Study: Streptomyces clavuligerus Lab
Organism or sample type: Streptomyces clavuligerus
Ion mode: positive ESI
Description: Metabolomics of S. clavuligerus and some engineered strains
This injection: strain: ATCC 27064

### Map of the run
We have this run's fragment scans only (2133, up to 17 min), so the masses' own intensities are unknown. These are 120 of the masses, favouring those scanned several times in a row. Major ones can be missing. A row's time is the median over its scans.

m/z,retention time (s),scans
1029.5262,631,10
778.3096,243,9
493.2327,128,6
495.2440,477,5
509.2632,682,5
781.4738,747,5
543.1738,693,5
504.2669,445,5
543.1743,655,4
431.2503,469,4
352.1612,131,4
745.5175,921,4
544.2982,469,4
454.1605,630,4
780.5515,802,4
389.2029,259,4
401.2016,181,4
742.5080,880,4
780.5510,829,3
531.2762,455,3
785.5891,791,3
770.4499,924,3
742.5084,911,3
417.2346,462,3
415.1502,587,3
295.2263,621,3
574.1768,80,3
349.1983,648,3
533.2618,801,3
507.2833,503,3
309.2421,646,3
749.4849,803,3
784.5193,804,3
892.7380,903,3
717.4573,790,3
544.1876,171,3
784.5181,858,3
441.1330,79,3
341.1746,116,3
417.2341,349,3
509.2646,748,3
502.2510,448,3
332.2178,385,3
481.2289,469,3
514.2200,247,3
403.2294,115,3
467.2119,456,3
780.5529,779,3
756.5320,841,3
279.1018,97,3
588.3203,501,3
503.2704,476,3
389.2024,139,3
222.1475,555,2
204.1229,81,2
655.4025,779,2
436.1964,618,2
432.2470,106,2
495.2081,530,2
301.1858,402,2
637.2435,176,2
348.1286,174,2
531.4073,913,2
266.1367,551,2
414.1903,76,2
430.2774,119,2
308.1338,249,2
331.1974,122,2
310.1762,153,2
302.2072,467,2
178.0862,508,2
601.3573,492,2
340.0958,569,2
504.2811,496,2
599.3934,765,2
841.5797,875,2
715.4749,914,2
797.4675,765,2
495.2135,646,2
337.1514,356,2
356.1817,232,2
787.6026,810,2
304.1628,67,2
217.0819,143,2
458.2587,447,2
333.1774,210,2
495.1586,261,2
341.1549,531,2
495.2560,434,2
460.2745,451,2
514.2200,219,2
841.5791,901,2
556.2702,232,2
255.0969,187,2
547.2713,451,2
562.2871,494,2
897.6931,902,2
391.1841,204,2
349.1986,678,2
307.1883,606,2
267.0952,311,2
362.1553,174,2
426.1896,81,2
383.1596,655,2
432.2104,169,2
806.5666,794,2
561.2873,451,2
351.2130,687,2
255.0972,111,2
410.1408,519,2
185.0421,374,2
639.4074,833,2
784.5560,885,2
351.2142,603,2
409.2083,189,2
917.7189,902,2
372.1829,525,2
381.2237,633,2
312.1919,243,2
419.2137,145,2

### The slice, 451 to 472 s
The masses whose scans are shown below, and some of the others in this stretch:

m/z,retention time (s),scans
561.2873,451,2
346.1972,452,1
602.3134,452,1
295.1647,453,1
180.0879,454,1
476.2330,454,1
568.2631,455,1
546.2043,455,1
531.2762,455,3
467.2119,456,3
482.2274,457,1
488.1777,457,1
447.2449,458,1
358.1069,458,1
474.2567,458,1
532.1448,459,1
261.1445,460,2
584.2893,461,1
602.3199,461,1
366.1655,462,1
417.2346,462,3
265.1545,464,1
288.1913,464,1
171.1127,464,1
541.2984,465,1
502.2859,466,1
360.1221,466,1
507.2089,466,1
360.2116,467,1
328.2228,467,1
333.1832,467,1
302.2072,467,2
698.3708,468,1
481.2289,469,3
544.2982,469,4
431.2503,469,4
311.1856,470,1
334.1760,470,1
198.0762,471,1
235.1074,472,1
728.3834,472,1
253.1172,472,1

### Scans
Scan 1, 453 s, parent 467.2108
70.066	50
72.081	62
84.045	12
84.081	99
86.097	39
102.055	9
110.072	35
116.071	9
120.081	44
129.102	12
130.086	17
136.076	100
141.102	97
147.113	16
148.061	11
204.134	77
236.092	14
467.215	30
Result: By mass alone: 148.061 C5H10NO4+, 147.113 C6H15N2O2+, 141.102 C7H13N2O+, 136.076 C8H10NO+, 130.086 C6H12NO2+, 129.102 C6H13N2O+, 120.081 C8H10N+, 116.071 C5H10NO2+, 110.072 C5H8N3+, 102.055 C4H8NO2+, 86.097 C5H12N+, 84.081 C5H10N+, 84.045 C4H6NO+. Commonly read as 136.076 (tyrosine immonium), 120.081 (phenylalanine immonium), 110.072 (histidine immonium), though other structures fit. Tentative formulas, best first: C19H32N4NaO8+, score 0.12.

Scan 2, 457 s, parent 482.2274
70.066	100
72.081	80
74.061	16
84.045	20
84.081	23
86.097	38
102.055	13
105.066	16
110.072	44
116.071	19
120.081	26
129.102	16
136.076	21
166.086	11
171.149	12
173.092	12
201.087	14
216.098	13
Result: By mass alone: 173.092 C7H13N2O3+, 171.149 C9H19N2O+, 136.076 C8H10NO+, 129.102 C6H13N2O+, 120.081 C8H10N+, 116.071 C5H10NO2+, 110.072 C5H8N3+, 105.066 C3H9N2O2+, 102.055 C4H8NO2+, 86.097 C5H12N+, 84.081 C5H10N+, 84.045 C4H6NO+. Commonly read as 136.076 (tyrosine immonium), 120.081 (phenylalanine immonium), 110.072 (histidine immonium), though other structures fit.

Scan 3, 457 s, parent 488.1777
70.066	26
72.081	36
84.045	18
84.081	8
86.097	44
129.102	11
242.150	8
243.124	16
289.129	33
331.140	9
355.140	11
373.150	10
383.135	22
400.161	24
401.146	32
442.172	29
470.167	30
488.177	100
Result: Ion formula probably C22H26N5O8+. (p = 0.77).
Peak formulas, by exact mass:
  488.177 C22H26N5O8+ precursor
  470.167 C22H24N5O7+ (loss of H2O)
  442.172 C21H24N5O6+ (loss of CH2O2)
  401.146 C19H21N4O6+ (loss of C3H5NO2)
  400.161 C19H22N5O5+ (loss of C3H4O3)
  383.135 C19H19N4O5+
  373.150 C18H21N4O5+
  242.150 C11H20N3O3+
  129.102 C6H13N2O+
  86.097 C5H12N+
  84.081 C5H10N+
  84.045 C4H6NO+
  72.081 C4H10N+
  70.066 C4H8N+

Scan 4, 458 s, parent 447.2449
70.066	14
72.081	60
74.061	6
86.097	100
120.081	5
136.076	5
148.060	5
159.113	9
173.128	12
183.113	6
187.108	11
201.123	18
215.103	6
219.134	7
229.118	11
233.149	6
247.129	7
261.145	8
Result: C19H35N4O8+; most likely C19H34N4O8 as [M+H]+. No structure assigned. (p = 0.82).
Peak formulas, by exact mass:
  261.145 C11H21N2O5+
  247.129 C10H19N2O5+
  233.149 C10H21N2O4+
  229.118 C10H17N2O4+
  219.134 C9H19N2O4+
  215.103 C9H15N2O4+
  201.123 C9H17N2O3+
  187.108 C8H15N2O3+
  183.113 C9H15N2O2+
  173.128 C8H17N2O2+
  159.113 C7H15N2O2+
  148.060 C5H10NO4+
  136.076 C8H10NO+
  120.081 C8H10N+
  86.097 C5H12N+
  74.061 C3H8NO+
  72.081 C4H10N+
  70.066 C4H8N+

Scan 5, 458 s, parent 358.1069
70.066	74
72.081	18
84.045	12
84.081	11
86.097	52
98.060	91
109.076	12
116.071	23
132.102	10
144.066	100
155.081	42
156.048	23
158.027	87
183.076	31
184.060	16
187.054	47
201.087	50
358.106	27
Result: Tentatively Deacetoxycephalosporin C, CC1=C(C(=O)O)N2C(=O)C(NC(=O)CCCC(N)C(=O)O)C2SC1 (C14H19N3O6S, [M+H]+). (p = 0.56).
Peak formulas, by exact mass:
  358.106 C14H20N3O6S+ precursor
  201.087 C8H13N2O4+
  187.054 C7H11N2O2S+
  184.060 C8H10NO4+
  183.076 C8H11N2O3+
  158.027 C6H8NO2S+
  156.048 C7H10NOS+
  155.081 C7H11N2O2+
  144.066 C6H10NO3+
  132.102 C6H14NO2+
  116.071 C5H10NO2+
  109.076 C6H9N2+
  98.060 C5H8NO+
  86.097 C5H12N+
  84.081 C5H10N+
  84.045 C4H6NO+
  72.081 C4H10N+
  70.066 C4H8N+
Possible structures for C14H19N3O6S [M+H]+ (probability):
  Deacetoxycephalosporin C, CC1=C(C(=O)O)N2C(=O)C(NC(=O)CCCC(N)C(=O)O)C2SC1 (0.56)
  CC1=CN2C(=O)C(NC(=O)CCCC(N)C(=O)O)C2SC1C(=O)O (0.03)
  other (0.41)

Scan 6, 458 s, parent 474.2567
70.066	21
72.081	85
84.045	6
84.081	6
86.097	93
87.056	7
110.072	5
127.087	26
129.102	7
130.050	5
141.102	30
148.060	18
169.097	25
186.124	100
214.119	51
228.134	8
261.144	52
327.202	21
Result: C20H36N5O8+; most likely C20H35N5O8 as [M+H]+. No structure assigned. (p = 0.97).
Peak formulas, by exact mass:
  261.144 C11H21N2O5+
  228.134 C10H18N3O3+
  214.119 C9H16N3O3+
  186.124 C8H16N3O2+
  169.097 C8H13N2O2+
  148.060 C5H10NO4+
  141.102 C7H13N2O+
  130.050 C5H8NO3+
  129.102 C6H13N2O+
  127.087 C6H11N2O+
  110.072 C5H8N3+
  87.056 C3H7N2O+
  86.097 C5H12N+
  84.081 C5H10N+
  84.045 C4H6NO+
  72.081 C4H10N+
  70.066 C4H8N+

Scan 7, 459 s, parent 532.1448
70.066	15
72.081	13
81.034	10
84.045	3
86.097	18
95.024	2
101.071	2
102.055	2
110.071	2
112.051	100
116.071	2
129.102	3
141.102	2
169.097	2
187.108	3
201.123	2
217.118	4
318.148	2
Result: By mass alone: 112.051 C4H6N3O+, 86.097 C5H12N+, 81.034 C5H5O+, 72.081 C4H10N+. Commonly read as 86.097 (leucine or isoleucine immonium), though other structures fit.

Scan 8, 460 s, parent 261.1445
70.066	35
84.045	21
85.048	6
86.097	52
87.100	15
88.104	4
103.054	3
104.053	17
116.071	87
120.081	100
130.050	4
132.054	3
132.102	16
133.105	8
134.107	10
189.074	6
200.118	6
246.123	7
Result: Ion formula C11H21N2O5+; adduct and structure open. (p = 0.98).
Peak formulas, by exact mass:
  132.102 C6H14NO2+
  120.081 C8H10N+
  116.071 C5H10NO2+
  86.097 C5H12N+
  84.045 C4H6NO+
  70.066 C4H8N+

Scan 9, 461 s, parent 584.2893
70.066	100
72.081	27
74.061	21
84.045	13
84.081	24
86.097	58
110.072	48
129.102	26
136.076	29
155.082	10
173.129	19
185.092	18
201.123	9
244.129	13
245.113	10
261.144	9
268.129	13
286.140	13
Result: By mass alone: 173.129 C8H17N2O2+, 155.082 C7H11N2O2+, 136.076 C8H10NO+, 129.102 C6H13N2O+, 110.072 C5H8N3+, 86.097 C5H12N+, 84.081 C5H10N+, 84.045 C4H6NO+, 74.061 C3H8NO+, 72.081 C4H10N+. Commonly read as 136.076 (tyrosine immonium), 110.072 (histidine immonium), 86.097 (leucine or isoleucine immonium), though other structures fit.

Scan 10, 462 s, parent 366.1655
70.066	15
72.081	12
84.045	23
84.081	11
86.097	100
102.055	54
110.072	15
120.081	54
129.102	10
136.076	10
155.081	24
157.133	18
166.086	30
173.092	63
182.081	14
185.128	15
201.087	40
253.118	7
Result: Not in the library, but it fragments like Glu-Val-Phe (CC(C)C(NC(=O)C(N)CCC(=O)O)C(=O)NC(Cc1ccccc1)C(=O)O) offset by -28.0313 = -C2H4. So [M+H]+ of C17H23N3O6. The scaffold is a hypothesis.
Peak formulas, by exact mass:
  201.087 C8H13N2O4+
  173.092 C7H13N2O3+
  166.086 C9H12NO2+
  157.133 C8H17N2O+
  155.081 C7H11N2O2+
  136.076 C8H10NO+
  129.102 C6H13N2O+
  120.081 C8H10N+
  110.072 C5H8N3+
  102.055 C4H8NO2+
  86.097 C5H12N+
  84.081 C5H10N+
  84.045 C4H6NO+
  72.081 C4H10N+
  70.066 C4H8N+

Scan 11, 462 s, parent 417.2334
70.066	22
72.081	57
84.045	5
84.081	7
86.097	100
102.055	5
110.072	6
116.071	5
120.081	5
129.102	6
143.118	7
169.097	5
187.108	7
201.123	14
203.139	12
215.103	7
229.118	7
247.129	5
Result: C18H33N4O7+; most likely C18H32N4O7 as [M+H]+. No structure assigned. (p = 0.97).
Peak formulas, by exact mass:
  247.129 C10H19N2O5+
  229.118 C10H17N2O4+
  215.103 C9H15N2O4+
  203.139 C9H19N2O3+
  201.123 C9H17N2O3+
  187.108 C8H15N2O3+
  169.097 C8H13N2O2+
  143.118 C7H15N2O+
  129.102 C6H13N2O+
  120.081 C8H10N+
  116.071 C5H10NO2+
  110.072 C5H8N3+
  102.055 C4H8NO2+
  86.097 C5H12N+
  84.081 C5H10N+
  84.045 C4H6NO+
  72.081 C4H10N+
  70.066 C4H8N+

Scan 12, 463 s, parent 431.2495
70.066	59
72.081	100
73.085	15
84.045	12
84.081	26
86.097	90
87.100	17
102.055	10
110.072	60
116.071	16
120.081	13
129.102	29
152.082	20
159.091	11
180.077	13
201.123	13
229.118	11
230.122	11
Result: Ion formula probably C19H35N4O7+. Another ion of the same compound would help confirm this. (p = 0.67).
Peak formulas, by exact mass:
  229.118 C10H17N2O4+
  201.123 C9H17N2O3+
  180.077 C8H10N3O2+
  159.091 C10H11N2+
  152.082 C7H10N3O+
  129.102 C6H13N2O+
  120.081 C8H10N+
  116.071 C5H10NO2+
  110.072 C5H8N3+
  102.055 C4H8NO2+
  86.097 C5H12N+
  84.081 C5H10N+
  84.045 C4H6NO+
  72.081 C4H10N+
  70.066 C4H8N+

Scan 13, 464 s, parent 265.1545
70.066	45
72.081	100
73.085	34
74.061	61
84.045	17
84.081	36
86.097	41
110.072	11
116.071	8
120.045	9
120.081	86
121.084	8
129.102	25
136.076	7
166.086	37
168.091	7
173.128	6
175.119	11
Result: [M+H]+ of C14H20N2O3; a weak lead is Valylphenylalanine, CC(C)C(N)C(=O)NC(Cc1ccccc1)C(=O)O or something close to it. (p = 0.51).
Peak formulas, by exact mass:
  173.128 C8H17N2O2+ (loss of C6H4O)
  166.086 C9H12NO2+ (loss of C5H9NO)
  136.076 C8H10NO+
  129.102 C6H13N2O+
  120.081 C8H10N+
  120.045 C7H6NO+
  116.071 C5H10NO2+
  86.097 C5H12N+
  84.081 C5H10N+
  84.045 C4H6NO+
  74.061 C3H8NO+
  72.081 C4H10N+
  70.066 C4H8N+

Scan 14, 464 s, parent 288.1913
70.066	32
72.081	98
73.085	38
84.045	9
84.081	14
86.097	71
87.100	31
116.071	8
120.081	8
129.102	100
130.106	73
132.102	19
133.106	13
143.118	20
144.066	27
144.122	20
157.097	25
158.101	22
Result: C13H26N3O4+; most likely C13H25N3O4 as [M+H]+. No structure assigned. (p = 0.91).
Peak formulas, by exact mass:
  157.097 C7H13N2O2+
  144.066 C6H10NO3+
  143.118 C7H15N2O+
  132.102 C6H14NO2+
  129.102 C6H13N2O+
  120.081 C8H10N+
  116.071 C5H10NO2+
  86.097 C5H12N+
  84.081 C5H10N+
  84.045 C4H6NO+
  72.081 C4H10N+
  70.066 C4H8N+
Possible structures for C13H25N3O4 [M+H]+ (probability):
  Gly-Ile-Val, CCC(C)C(NC(=O)CN)C(=O)NC(C(=O)O)C(C)C (0.07)
  Gly-Val-Ile, CCC(C)C(NC(=O)C(NC(=O)CN)C(C)C)C(=O)O (0.06)
  other (0.87)

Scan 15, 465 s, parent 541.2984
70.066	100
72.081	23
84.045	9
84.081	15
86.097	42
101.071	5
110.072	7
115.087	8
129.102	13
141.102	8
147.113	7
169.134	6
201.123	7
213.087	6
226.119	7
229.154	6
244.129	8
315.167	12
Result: Ion formula probably C24H41N6O8+. The call may need more than this one scan. (p = 0.76).
Peak formulas, by exact mass:
  315.167 C13H23N4O5+
  244.129 C10H18N3O4+
  229.154 C11H21N2O3+
  226.119 C10H16N3O3+
  213.087 C9H13N2O4+
  201.123 C9H17N2O3+
  169.134 C9H17N2O+
  147.113 C6H15N2O2+
  141.102 C7H13N2O+
  129.102 C6H13N2O+
  115.087 C5H11N2O+
  110.072 C5H8N3+
  101.071 C4H9N2O+
  86.097 C5H12N+
  84.081 C5H10N+
  84.045 C4H6NO+
  72.081 C4H10N+
  70.066 C4H8N+
Possible structures for C24H40N6O8 [M+H]+ (probability):
  CC(NC(=O)C1CCCN1C(=O)C(CCC(=O)O)NC(=O)C1CCCN1)C(=O)NC(CCCCN)C(=O)O (in silico) (0.16)
  other (0.84)

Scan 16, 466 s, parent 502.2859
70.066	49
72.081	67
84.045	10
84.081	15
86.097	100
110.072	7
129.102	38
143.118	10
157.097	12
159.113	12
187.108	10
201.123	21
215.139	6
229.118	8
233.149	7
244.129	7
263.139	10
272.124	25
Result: By mass alone: 159.113 C7H15N2O2+, 157.097 C7H13N2O2+, 143.118 C7H15N2O+, 129.102 C6H13N2O+, 110.072 C5H8N3+, 86.097 C5H12N+, 84.081 C5H10N+, 84.045 C4H6NO+. Commonly read as 86.097 (leucine or isoleucine immonium), though other structures fit.

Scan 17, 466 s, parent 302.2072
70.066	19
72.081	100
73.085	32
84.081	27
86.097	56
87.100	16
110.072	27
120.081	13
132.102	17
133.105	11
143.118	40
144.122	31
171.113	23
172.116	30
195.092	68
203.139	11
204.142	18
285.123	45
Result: Ion formula probably C14H28N3O4+. (p = 0.62).
Peak formulas, by exact mass:
  203.139 C9H19N2O3+ (loss of C5H9NO)
  171.113 C8H15N2O2+
  143.118 C7H15N2O+
  132.102 C6H14NO2+
  120.081 C8H10N+
  110.072 C5H8N3+
  86.097 C5H12N+
  84.081 C5H10N+
  72.081 C4H10N+
  70.066 C4H8N+
Possible structures for C14H27N3O4 [M+H]+ (probability):
  Gly-Ile-Ile, CCC(C)C(NC(=O)C(NC(=O)CN)C(C)CC)C(=O)O (0.14)
  Val-Ala-Leu, CC(C)CC(NC(=O)C(C)NC(=O)C(N)C(C)C)C(=O)O (0.09)
  Ala-Val-Leu, CC(C)CC(NC(=O)C(NC(=O)C(C)N)C(C)C)C(=O)O (0.08)
  Val-Ala-Ile, CCC(C)C(NC(=O)C(C)NC(=O)C(N)C(C)C)C(=O)O (0.06)
  Ala-Val-Ile, CCC(C)C(NC(=O)C(NC(=O)C(C)N)C(C)C)C(=O)O (0.04)
  other (0.59)

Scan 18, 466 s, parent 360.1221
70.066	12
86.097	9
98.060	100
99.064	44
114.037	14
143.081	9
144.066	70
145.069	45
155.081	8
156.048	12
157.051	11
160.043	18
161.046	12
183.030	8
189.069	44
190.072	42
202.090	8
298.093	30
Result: [M+H]+ of C14H21N3O6S; a weak lead is Isopenicillin N, CC1(C)SC2C(NC(=O)CCCC(N)C(=O)O)C(=O)N2C1C(=O)O or something close to it. (p = 0.53).
Peak formulas, by exact mass:
  202.090 C9H16NO2S+
  190.072 C7H12NO5+
  189.069 C7H13N2O2S+
  160.043 C6H10NO2S+
  156.048 C7H10NOS+
  155.081 C7H11N2O2+
  145.069 C7H13OS+
  144.066 C6H10NO3+
  143.081 C6H11N2O2+
  114.037 C5H8NS+
  98.060 C5H8NO+
  86.097 C5H12N+
  70.066 C4H8N+

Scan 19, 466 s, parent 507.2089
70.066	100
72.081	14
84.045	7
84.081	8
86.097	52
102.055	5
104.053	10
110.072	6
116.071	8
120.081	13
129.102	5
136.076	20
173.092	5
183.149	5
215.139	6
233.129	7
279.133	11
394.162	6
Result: By mass alone: 136.076 C8H10NO+, 129.102 C6H13N2O+, 120.081 C8H10N+, 116.071 C5H10NO2+, 110.072 C5H8N3+, 102.055 C4H8NO2+, 86.097 C5H12N+, 84.081 C5H10N+, 84.045 C4H6NO+. Commonly read as 136.076 (tyrosine immonium), 86.097 (leucine or isoleucine immonium), though other structures fit.

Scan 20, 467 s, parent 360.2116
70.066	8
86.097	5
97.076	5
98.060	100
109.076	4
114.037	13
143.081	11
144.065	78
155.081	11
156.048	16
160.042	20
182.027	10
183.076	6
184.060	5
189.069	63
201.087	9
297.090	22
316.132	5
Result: By mass alone: 144.065 C6H10NO3+, 143.081 C6H11N2O2+, 98.060 C5H8NO+, 97.076 C5H9N2+, 70.066 C4H8N+.

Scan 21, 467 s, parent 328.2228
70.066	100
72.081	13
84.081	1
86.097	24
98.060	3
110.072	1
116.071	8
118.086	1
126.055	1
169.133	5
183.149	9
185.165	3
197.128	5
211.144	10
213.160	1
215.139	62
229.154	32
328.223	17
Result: C16H30N3O4+; most likely C16H29N3O4 as [M+H]+. No structure assigned. (p = 1.00).
Peak formulas, by exact mass:
  328.223 C16H30N3O4+ precursor
  229.154 C11H21N2O3+ (loss of C5H9NO)
  215.139 C10H19N2O3+
  211.144 C11H19N2O2+
  197.128 C10H17N2O2+
  183.149 C10H19N2O+
  169.133 C9H17N2O+
  116.071 C5H10NO2+
  86.097 C5H12N+
  72.081 C4H10N+
  70.066 C4H8N+
Possible structures for C16H29N3O4 [M+H]+ (probability):
  Ile-Pro-Val, CCC(C)C(N)C(=O)N1CCCC1C(=O)NC(C(=O)O)C(C)C (0.28)
  Leu-Pro-Val, CC(C)CC(N)C(=O)N1CCCC1C(=O)NC(C(=O)O)C(C)C (0.10)
  CCC(C)C(NC(=O)C1CCCN1C(=O)C(N)C(C)C)C(=O)O (0.03)
  other (0.59)

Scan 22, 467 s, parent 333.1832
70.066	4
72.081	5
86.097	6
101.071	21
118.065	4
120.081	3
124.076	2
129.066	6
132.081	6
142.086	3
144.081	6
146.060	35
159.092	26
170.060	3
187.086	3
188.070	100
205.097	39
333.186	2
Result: By mass alone: 159.092 C10H11N2+, 144.081 C10H10N+, 132.081 C9H10N+, 129.066 C5H9N2O2+, 101.071 C4H9N2O+, 86.097 C5H12N+. Commonly read as 159.092 (tryptophan immonium), though other structures fit.

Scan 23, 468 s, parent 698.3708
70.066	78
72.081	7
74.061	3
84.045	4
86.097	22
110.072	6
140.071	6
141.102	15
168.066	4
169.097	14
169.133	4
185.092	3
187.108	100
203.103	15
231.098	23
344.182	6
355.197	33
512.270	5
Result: By mass alone: 169.097 C8H13N2O2+, 141.102 C7H13N2O+, 140.071 C7H10NO2+, 110.072 C5H8N3+, 86.097 C5H12N+. Commonly read as 86.097 (leucine or isoleucine immonium), though other structures fit.

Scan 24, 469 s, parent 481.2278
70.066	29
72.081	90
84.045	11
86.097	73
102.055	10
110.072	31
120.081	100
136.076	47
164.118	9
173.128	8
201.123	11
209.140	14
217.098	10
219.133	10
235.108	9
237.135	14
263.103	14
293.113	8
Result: By mass alone: 173.128 C8H17N2O2+, 164.118 C9H14N3+, 136.076 C8H10NO+, 120.081 C8H10N+, 110.072 C5H8N3+, 102.055 C4H8NO2+, 86.097 C5H12N+, 84.045 C4H6NO+, 72.081 C4H10N+. Commonly read as 136.076 (tyrosine immonium), 120.081 (phenylalanine immonium), 110.072 (histidine immonium), though other structures fit.

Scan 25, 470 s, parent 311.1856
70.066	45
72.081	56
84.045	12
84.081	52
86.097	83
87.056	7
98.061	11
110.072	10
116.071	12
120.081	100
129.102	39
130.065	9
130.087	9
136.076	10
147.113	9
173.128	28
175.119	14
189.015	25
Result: By mass alone: 173.128 C8H17N2O2+, 147.113 C6H15N2O2+, 136.076 C8H10NO+, 130.087 C6H12NO2+, 130.065 C9H8N+, 129.102 C6H13N2O+, 120.081 C8H10N+, 116.071 C5H10NO2+, 110.072 C5H8N3+, 98.061 C5H8NO+, 87.056 C3H7N2O+, 86.097 C5H12N+, 84.081 C5H10N+, 84.045 C4H6NO+. Commonly read as 120.081 (phenylalanine immonium), 86.097 (leucine or isoleucine immonium), 84.081 (lysine or pipecolate immonium), though other structures fit.

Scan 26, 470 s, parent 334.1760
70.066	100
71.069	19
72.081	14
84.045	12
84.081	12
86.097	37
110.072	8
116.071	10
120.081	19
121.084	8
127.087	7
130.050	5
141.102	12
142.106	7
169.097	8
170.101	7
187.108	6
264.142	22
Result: C17H24N3O4+; most likely C17H23N3O4 as [M+H]+. No structure assigned. A better scan would help confirm this. (p = 0.91).
Peak formulas, by exact mass:
  187.108 C8H15N2O3+
  169.097 C8H13N2O2+
  141.102 C7H13N2O+
  130.050 C5H8NO3+
  127.087 C6H11N2O+
  120.081 C8H10N+
  116.071 C5H10NO2+
  110.072 C5H8N3+
  86.097 C5H12N+
  84.081 C5H10N+
  84.045 C4H6NO+
  72.081 C4H10N+
  70.066 C4H8N+

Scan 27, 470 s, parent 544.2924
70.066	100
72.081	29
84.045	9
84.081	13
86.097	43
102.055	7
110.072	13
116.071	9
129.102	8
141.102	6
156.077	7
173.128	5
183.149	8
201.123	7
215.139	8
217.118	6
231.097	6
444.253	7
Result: By mass alone: 173.128 C8H17N2O2+, 156.077 C6H10N3O2+, 141.102 C7H13N2O+, 129.102 C6H13N2O+, 116.071 C5H10NO2+, 110.072 C5H8N3+, 102.055 C4H8NO2+, 86.097 C5H12N+, 84.081 C5H10N+, 84.045 C4H6NO+. Commonly read as 86.097 (leucine or isoleucine immonium), though other structures fit.

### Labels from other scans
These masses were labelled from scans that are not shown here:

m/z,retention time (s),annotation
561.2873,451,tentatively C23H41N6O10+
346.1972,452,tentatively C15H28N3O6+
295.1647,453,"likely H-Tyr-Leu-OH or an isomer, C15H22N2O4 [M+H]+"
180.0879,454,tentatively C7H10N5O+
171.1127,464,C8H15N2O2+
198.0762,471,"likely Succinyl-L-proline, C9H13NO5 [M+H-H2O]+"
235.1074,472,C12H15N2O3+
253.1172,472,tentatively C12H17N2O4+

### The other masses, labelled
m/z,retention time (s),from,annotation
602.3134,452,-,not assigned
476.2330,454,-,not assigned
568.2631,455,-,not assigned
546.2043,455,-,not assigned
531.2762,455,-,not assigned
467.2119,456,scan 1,not assigned
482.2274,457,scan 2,not assigned
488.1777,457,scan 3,tentatively C22H26N5O8+
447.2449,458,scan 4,probably C19H34N4O8 [M+H]+
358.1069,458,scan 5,"tentatively Deacetoxycephalosporin C, C14H19N3O6S [M+H]+"
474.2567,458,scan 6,probably C20H35N5O8 [M+H]+
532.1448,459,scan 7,not assigned
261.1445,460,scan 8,C11H21N2O5+
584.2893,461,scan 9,not assigned
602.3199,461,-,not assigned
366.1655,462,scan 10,probably C17H23N3O6 [M+H]+
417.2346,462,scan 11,probably C18H32N4O7 [M+H]+
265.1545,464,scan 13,"tentatively Valylphenylalanine or an isomer, C14H20N2O3 [M+H]+"
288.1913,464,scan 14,probably C13H25N3O4 [M+H]+
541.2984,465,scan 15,tentatively C24H41N6O8+
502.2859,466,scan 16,not assigned
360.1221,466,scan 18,"tentatively Isopenicillin N or an isomer, C14H21N3O6S [M+H]+"
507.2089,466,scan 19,not assigned
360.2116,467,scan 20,not assigned
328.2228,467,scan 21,probably C16H29N3O4 [M+H]+
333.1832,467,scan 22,not assigned
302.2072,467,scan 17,tentatively C14H28N3O4+
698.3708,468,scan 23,not assigned
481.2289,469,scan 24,not assigned
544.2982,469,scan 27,not assigned
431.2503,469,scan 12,tentatively C19H35N4O7+
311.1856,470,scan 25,not assigned
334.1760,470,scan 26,probably C17H23N3O4 [M+H]+
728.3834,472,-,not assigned